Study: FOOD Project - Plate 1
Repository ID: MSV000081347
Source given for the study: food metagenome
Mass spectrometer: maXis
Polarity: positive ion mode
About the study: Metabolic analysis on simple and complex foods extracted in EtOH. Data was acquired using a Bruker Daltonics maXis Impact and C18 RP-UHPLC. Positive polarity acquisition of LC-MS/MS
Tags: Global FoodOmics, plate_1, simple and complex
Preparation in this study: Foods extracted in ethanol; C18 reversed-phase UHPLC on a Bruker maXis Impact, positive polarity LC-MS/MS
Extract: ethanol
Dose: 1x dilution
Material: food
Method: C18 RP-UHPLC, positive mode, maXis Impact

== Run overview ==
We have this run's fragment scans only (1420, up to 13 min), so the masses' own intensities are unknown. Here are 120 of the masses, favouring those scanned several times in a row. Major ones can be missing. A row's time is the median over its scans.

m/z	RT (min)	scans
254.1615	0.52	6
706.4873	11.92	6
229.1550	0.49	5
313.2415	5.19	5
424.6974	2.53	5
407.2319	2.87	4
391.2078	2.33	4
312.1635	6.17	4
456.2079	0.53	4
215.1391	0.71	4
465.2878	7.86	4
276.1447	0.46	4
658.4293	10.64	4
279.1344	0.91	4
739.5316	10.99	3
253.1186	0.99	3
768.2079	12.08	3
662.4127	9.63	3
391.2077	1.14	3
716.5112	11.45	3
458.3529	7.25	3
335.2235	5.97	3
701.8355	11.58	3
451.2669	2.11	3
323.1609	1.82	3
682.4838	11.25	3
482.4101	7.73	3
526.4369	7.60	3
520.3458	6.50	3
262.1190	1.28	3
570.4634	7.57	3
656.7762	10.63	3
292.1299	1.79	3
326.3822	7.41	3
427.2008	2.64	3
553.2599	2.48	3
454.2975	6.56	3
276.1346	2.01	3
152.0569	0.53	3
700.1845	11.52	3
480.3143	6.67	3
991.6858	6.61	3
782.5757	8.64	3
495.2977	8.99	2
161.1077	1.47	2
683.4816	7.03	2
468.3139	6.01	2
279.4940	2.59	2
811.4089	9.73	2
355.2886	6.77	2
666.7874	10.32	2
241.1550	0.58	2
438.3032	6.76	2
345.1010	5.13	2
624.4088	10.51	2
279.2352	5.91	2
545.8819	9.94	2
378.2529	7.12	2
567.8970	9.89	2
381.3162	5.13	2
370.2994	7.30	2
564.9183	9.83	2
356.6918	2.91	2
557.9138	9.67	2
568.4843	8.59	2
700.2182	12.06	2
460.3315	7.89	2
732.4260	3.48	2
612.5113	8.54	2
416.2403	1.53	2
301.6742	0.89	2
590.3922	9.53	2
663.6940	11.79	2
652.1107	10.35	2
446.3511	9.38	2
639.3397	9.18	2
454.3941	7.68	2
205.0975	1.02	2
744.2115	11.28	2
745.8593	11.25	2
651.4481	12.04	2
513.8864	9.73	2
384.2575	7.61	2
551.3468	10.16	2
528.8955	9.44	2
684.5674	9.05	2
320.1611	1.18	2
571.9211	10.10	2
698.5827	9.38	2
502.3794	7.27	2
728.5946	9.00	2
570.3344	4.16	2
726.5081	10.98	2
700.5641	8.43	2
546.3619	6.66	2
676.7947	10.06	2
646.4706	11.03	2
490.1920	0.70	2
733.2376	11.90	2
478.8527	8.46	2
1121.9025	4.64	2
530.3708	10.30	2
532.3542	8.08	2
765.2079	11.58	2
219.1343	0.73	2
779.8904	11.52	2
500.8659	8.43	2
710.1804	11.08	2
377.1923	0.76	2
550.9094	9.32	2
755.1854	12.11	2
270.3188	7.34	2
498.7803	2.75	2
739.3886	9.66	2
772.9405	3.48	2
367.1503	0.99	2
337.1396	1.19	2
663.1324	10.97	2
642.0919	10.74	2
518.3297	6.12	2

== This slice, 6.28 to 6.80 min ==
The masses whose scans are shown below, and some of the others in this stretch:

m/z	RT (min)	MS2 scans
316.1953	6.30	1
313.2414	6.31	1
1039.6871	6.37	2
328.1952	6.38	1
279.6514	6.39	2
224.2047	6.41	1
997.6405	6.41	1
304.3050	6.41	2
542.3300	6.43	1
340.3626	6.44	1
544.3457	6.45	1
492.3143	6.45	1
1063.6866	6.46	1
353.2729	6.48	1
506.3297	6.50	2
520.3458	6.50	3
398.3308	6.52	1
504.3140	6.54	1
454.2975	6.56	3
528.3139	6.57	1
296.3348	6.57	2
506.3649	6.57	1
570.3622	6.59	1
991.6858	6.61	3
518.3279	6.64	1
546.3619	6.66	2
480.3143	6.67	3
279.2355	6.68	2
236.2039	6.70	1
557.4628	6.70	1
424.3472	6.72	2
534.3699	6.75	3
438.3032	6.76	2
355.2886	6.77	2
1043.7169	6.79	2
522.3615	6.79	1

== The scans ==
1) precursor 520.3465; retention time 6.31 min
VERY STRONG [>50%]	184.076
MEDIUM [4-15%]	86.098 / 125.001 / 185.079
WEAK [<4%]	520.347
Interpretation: Probably LPC 18:2, C26H50NO7P, as [M+H]+. Estimated probability 0.84.
Peaks: m/z 86.098 C5H12N+; m/z 125.001 C2H6O4P+; m/z 184.076 C12H10NO+

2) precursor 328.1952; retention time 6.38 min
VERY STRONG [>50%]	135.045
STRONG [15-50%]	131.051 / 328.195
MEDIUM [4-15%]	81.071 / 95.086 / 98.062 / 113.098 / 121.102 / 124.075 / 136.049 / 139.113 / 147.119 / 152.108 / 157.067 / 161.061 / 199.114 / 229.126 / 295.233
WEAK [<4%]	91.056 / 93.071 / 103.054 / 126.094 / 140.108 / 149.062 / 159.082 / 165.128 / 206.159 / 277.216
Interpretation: Candidate ion formulas, none certain: C17H30NO3S+, score 0.56. The first would be C17H29NO3S as [M+H]+. Under C17H30NO3S+: assigned ions: 229.126 C12H21O2S+, 199.114 C11H19OS+, 161.061 C10H9O2+, 157.067 C8H13OS+, 152.108 C9H14NO+, 147.119 C8H19S+, 139.113 C9H15O+, 135.045 C8H7O2+, 131.051 C9H7O+, 124.075 C7H10NO+, 121.102 C9H13+, 98.062 C5H8NO+, 95.086 C7H11+, 81.071 C6H9+. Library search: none.

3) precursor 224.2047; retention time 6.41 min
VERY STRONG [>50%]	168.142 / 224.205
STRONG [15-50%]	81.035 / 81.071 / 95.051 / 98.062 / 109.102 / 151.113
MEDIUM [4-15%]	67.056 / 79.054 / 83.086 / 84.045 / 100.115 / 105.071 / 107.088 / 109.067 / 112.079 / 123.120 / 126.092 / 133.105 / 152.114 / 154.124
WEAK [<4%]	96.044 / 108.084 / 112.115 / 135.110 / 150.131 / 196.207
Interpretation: Precursor loses C4H8 to 168.142. No formula scored well. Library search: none.

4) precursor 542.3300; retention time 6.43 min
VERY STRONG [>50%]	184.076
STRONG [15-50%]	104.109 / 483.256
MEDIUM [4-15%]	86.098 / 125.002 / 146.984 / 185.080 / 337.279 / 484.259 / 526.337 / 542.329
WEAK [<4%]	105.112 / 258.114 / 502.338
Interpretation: Comes out with scan 1, and the two masses fit one molecule, C26H50NO7P, as [M+H]+ there and [M+Na]+ here. Without that clue: A weak lead: LPC 20:5, C28H48NO7P, [M+H]+. This scan alone may not settle the call. Estimated probability 0.53.
Peaks: m/z 86.098 C5H12N+; m/z 146.984 C4H4O4P+; m/z 184.076 C12H10NO+; m/z 542.329 C28H49NO7P+ (precursor)

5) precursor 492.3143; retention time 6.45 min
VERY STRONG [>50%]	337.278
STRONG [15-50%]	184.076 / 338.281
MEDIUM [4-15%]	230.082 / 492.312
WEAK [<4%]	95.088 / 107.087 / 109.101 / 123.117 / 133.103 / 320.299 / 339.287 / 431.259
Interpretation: Ion C24H47NO7P+, likely [M+H]+ of C24H46NO7P; structure open. Some main peaks are unassigned, so the spectrum may be mixed.

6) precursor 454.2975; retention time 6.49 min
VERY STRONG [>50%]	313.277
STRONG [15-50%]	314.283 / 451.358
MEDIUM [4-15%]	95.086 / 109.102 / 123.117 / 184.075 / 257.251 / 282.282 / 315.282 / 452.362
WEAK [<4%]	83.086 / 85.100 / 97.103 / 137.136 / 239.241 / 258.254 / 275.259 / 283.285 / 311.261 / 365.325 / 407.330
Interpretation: The ion is C21H45NO7P+. This scan alone may not settle the call. Some main peaks are unassigned, so the spectrum may be mixed.

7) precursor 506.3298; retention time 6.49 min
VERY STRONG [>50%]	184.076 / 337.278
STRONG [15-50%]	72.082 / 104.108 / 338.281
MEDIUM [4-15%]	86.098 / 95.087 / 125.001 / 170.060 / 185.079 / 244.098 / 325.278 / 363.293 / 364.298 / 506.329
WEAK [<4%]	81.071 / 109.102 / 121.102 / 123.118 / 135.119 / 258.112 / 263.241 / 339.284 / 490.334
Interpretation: Ion C25H49NO7P+, likely [M+H]+ of C25H48NO7P; structure open. Estimated probability 0.83. Likely class: Glycerophospholipids. This scan alone may not settle the call.
Candidates for C25H48NO7P [M+H]+, with the chance of each: CCCCCC=CCC=CCCCCCCCC(=O)OCC(O)COP(=O)(O)OCCN(C)C (in silico) (0.16); CCCCCC=CCC=CCCCCCCCC(=O)OC(CO)COP(=O)(O)OCCN(C)C (0.06); not listed (0.78)
Peaks: m/z 72.082 C4H10N+; m/z 86.098 C5H12N+; m/z 95.087 C7H11+; m/z 104.108 C5H14NO+; m/z 125.001 C2H6O4P+; m/z 170.060 C11H8NO+; m/z 184.076 C12H10NO+; m/z 244.098 C14H14NO3+; m/z 363.293 C23H39O3+; m/z 506.329 C25H49NO7P+ (precursor)

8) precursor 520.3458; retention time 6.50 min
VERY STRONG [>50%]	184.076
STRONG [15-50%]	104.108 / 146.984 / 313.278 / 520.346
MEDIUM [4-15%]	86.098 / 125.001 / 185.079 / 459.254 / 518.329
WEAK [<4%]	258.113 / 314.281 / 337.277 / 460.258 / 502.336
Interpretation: Ion C26H51NO7P+, likely [M+H]+ of C26H50NO7P; structure open. Estimated probability 0.94. Likely class: Glycerophospholipids.
Peaks: m/z 86.098 C5H12N+; m/z 104.108 C5H14NO+; m/z 125.001 C2H6O4P+; m/z 146.984 C4H4O4P+; m/z 184.076 C12H10NO+; m/z 520.346 C26H51NO7P+ (precursor)

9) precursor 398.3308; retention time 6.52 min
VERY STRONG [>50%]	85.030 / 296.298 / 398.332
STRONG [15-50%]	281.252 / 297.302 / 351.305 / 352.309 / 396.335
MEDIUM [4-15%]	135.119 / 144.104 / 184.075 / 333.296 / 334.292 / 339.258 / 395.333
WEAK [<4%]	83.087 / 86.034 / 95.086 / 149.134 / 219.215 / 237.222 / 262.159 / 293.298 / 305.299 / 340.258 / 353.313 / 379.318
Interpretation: By mass alone: 144.104 C7H14NO2+, 85.030 C4H5O2+. No formula scored well. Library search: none.

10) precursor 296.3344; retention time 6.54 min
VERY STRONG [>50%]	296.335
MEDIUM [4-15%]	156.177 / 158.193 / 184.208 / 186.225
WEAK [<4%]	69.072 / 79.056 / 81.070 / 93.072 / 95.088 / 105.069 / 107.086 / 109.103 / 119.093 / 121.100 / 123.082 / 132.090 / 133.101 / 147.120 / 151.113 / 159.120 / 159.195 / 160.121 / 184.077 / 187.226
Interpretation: No formula scored well. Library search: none.

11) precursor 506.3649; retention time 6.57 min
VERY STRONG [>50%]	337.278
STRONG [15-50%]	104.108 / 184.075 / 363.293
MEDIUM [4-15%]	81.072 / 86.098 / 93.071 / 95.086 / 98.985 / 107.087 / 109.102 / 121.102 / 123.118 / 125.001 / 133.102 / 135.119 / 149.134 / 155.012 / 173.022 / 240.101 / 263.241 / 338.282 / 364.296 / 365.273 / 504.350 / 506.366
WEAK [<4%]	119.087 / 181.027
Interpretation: A weak lead: LPC O-18:2, C26H52NO6P, [M+H]+. Estimated probability 0.67.
Peaks: m/z 86.098 C5H12N+; m/z 93.071 C7H9+; m/z 95.086 C7H11+; m/z 98.985 H4O4P+; m/z 104.108 C5H14NO+; m/z 109.102 C8H13+; m/z 121.102 C9H13+; m/z 123.118 C9H15+; m/z 125.001 C2H6O4P+; m/z 133.102 C10H13+; m/z 149.134 C11H17+; m/z 184.075 C12H10NO+; m/z 363.293 C23H39O3+; m/z 506.366 C26H53NO6P+ (precursor)

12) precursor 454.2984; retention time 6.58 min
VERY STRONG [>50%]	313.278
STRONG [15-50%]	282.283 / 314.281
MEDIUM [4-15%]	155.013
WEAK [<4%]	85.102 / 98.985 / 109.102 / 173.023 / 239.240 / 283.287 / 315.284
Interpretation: The ion is C21H45NO7P+. Some main peaks are unassigned, so the spectrum may be mixed.

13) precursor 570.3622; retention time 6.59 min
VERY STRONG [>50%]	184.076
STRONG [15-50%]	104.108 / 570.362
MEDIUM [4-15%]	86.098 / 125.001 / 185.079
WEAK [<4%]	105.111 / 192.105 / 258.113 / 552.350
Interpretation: Probably LPC 22:5, C30H52NO7P, as [M+H]+. Estimated probability 0.89.
Peaks: m/z 86.098 C5H12N+; m/z 104.108 C5H14NO+; m/z 125.001 C2H6O4P+; m/z 184.076 C12H10NO+; m/z 570.362 C30H53NO7P+ (precursor)

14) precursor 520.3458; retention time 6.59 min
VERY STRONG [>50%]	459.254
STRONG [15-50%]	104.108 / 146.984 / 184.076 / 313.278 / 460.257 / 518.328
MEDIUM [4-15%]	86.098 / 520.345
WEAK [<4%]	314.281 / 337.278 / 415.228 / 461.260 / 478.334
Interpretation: Tentative composition C26H51NO7P+. This scan alone may not settle the call.

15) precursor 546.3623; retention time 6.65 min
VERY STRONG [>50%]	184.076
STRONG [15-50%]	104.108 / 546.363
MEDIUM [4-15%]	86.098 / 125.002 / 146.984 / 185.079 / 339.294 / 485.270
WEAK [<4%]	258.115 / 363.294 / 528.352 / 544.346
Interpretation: Probably LPC 20:3, C28H52NO7P, as [M+H]+. Estimated probability 0.73.
Peaks: m/z 86.098 C5H12N+; m/z 104.108 C5H14NO+; m/z 146.984 C4H4O4P+; m/z 184.076 C12H10NO+; m/z 546.363 C28H53NO7P+ (precursor)

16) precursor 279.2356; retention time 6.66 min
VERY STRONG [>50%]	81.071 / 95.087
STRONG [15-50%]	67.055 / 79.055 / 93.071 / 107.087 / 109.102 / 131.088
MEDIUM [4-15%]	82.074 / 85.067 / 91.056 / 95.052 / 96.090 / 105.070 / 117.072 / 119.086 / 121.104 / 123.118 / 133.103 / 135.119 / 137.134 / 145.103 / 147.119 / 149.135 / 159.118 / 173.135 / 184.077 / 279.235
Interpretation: Probably FA 18:3, C18H30O2, as [M+H]+. Estimated probability 0.81.
Peaks: m/z 67.055 C5H7+; m/z 79.055 C6H7+; m/z 81.071 C6H9+; m/z 91.056 C7H7+; m/z 93.071 C7H9+; m/z 95.087 C7H11+; m/z 105.070 C8H9+; m/z 107.087 C8H11+; m/z 109.102 C8H13+; m/z 119.086 C9H11+; m/z 123.118 C9H15+; m/z 145.103 C11H13+; m/z 279.235 C18H31O2+ (precursor)

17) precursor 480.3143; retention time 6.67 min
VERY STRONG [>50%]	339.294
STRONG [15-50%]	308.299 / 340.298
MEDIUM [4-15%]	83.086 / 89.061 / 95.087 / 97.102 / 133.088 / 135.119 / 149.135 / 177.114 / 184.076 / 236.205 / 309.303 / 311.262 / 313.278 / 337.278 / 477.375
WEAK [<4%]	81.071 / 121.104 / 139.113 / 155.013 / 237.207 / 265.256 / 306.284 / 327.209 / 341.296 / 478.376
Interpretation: A weak lead: LPE 18:1, C23H46NO7P, [M+H]+. Some main peaks are unassigned, so the spectrum may be mixed.

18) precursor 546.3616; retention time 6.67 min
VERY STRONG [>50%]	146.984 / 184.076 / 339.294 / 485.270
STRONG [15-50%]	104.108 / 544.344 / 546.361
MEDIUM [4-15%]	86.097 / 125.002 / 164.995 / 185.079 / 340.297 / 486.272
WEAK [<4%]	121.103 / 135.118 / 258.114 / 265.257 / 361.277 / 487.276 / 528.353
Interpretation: Ion C28H53NO7P+, likely [M+H]+ of C28H52NO7P; structure open. Estimated probability 0.84. Likely class: Glycerophospholipids.
Peaks: m/z 86.097 C5H12N+; m/z 104.108 C5H14NO+; m/z 146.984 C4H4O4P+; m/z 164.995 C4H6O5P+; m/z 184.076 C12H10NO+; m/z 546.361 C28H53NO7P+ (precursor)

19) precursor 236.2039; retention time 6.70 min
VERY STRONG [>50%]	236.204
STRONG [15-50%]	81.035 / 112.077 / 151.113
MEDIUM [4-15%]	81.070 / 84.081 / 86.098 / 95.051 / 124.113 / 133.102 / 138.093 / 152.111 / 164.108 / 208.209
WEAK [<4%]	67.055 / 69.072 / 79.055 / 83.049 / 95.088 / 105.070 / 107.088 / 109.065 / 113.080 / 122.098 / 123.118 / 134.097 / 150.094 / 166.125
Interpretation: Precursor loses CO to 208.209. By mass alone: 138.093 C8H12NO+, 133.102 C10H13+, 123.118 C9H15+, 86.098 C5H12N+, 81.035 C5H5O+, 79.055 C6H7+. Commonly read as 86.098 (leucine or isoleucine immonium), though other structures fit. No formula scored well. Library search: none.

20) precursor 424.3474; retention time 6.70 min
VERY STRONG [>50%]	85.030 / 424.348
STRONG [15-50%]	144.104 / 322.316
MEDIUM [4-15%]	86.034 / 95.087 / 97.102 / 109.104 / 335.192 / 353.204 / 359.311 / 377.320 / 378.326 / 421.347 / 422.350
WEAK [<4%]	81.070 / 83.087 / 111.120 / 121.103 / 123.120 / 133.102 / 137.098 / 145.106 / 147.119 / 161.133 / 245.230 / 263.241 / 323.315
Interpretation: By mass alone: 161.133 C12H17+, 97.102 C7H13+, 95.087 C7H11+, 85.030 C4H5O2+. No formula scored well. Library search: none.

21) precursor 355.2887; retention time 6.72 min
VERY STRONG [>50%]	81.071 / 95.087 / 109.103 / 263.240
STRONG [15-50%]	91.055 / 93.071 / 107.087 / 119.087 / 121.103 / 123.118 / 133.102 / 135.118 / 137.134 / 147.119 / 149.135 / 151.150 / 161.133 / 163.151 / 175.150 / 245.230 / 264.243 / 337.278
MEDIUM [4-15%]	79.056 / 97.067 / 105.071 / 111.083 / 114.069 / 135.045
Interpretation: Ion C21H39O4+, likely [M+H]+ of C21H38O4; structure open. Estimated probability 0.95.
Peaks: m/z 81.071 C6H9+; m/z 91.055 C7H7+; m/z 93.071 C7H9+; m/z 95.087 C7H11+; m/z 105.071 C8H9+; m/z 109.103 C8H13+; m/z 119.087 C9H11+; m/z 121.103 C9H13+; m/z 123.118 C9H15+; m/z 133.102 C10H13+; m/z 135.045 C8H7O2+; m/z 135.118 C10H15+; m/z 161.133 C12H17+; m/z 175.150 C13H19+

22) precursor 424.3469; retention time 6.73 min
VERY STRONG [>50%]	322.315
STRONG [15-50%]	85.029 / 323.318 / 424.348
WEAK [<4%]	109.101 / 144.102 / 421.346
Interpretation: Tentative composition C25H46NO4+. This scan alone may not settle the call. Some main peaks are unassigned, so the spectrum may be mixed.

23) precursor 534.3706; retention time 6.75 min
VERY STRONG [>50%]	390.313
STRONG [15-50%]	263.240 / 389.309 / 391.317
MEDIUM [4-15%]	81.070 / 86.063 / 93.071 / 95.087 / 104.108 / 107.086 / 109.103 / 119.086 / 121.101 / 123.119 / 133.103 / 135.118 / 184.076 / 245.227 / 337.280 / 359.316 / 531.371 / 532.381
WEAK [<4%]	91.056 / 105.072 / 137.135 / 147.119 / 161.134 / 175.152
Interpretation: By mass alone: 119.086 C9H11+, 107.086 C8H11+. No formula scored well. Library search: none.

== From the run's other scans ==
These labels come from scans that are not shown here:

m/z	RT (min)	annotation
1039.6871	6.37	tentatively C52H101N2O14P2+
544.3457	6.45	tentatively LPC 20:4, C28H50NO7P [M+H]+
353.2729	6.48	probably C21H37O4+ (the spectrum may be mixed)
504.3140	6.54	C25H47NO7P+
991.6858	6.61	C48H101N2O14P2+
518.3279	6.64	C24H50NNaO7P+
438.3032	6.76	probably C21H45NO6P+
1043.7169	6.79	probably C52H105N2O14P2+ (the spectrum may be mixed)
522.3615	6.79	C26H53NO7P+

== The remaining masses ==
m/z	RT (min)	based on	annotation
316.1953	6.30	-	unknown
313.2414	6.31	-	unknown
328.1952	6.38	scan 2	unknown
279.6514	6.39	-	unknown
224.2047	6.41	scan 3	unknown
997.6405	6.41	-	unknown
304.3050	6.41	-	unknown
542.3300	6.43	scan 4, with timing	tentatively LPC 20:5, C28H48NO7P [M+H]+, though it may just be [M+Na]+ of the molecule that gives 520.3458 (likely LPC 18:2)
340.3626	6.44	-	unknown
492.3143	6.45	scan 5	probably C24H46NO7P [M+H]+ (the spectrum may be mixed)
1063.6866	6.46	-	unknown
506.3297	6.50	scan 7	probably C25H48NO7P [M+H]+
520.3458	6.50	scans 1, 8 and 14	likely LPC 18:2, C26H50NO7P [M+H]+
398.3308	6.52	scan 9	unknown
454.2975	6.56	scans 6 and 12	probably C21H45NO7P+ (the spectrum may be mixed)
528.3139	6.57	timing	probably [M+Na]+ of the molecule that gives 506.3297 (C25H48NO7P)
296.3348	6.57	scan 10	unknown
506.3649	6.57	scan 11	tentatively LPC O-18:2, C26H52NO6P [M+H]+
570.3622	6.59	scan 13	likely LPC 22:5, C30H52NO7P [M+H]+
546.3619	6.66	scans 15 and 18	likely LPC 20:3, C28H52NO7P [M+H]+
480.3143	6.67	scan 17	tentatively LPE 18:1, C23H46NO7P [M+H]+ (the spectrum may be mixed)
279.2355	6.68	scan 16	likely FA 18:3, C18H30O2 [M+H]+
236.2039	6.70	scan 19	unknown
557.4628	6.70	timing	probably [2M+H]+ of the molecule that gives 279.2355 (likely FA 18:3)
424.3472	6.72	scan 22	tentatively C25H46NO4+ (the spectrum may be mixed)
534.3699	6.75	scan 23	unknown
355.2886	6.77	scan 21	probably C21H38O4 [M+H]+

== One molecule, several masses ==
- At 6.50 min, 2 masses probably come from one molecule, C25H48NO7P: 506.3297 [M+H]+ and 528.3139 [M+Na]+.
- At 6.68 min, 2 masses probably come from one molecule, likely FA 18:3 (C18H30O2): 279.2355 [M+H]+ and 557.4628 [2M+H]+.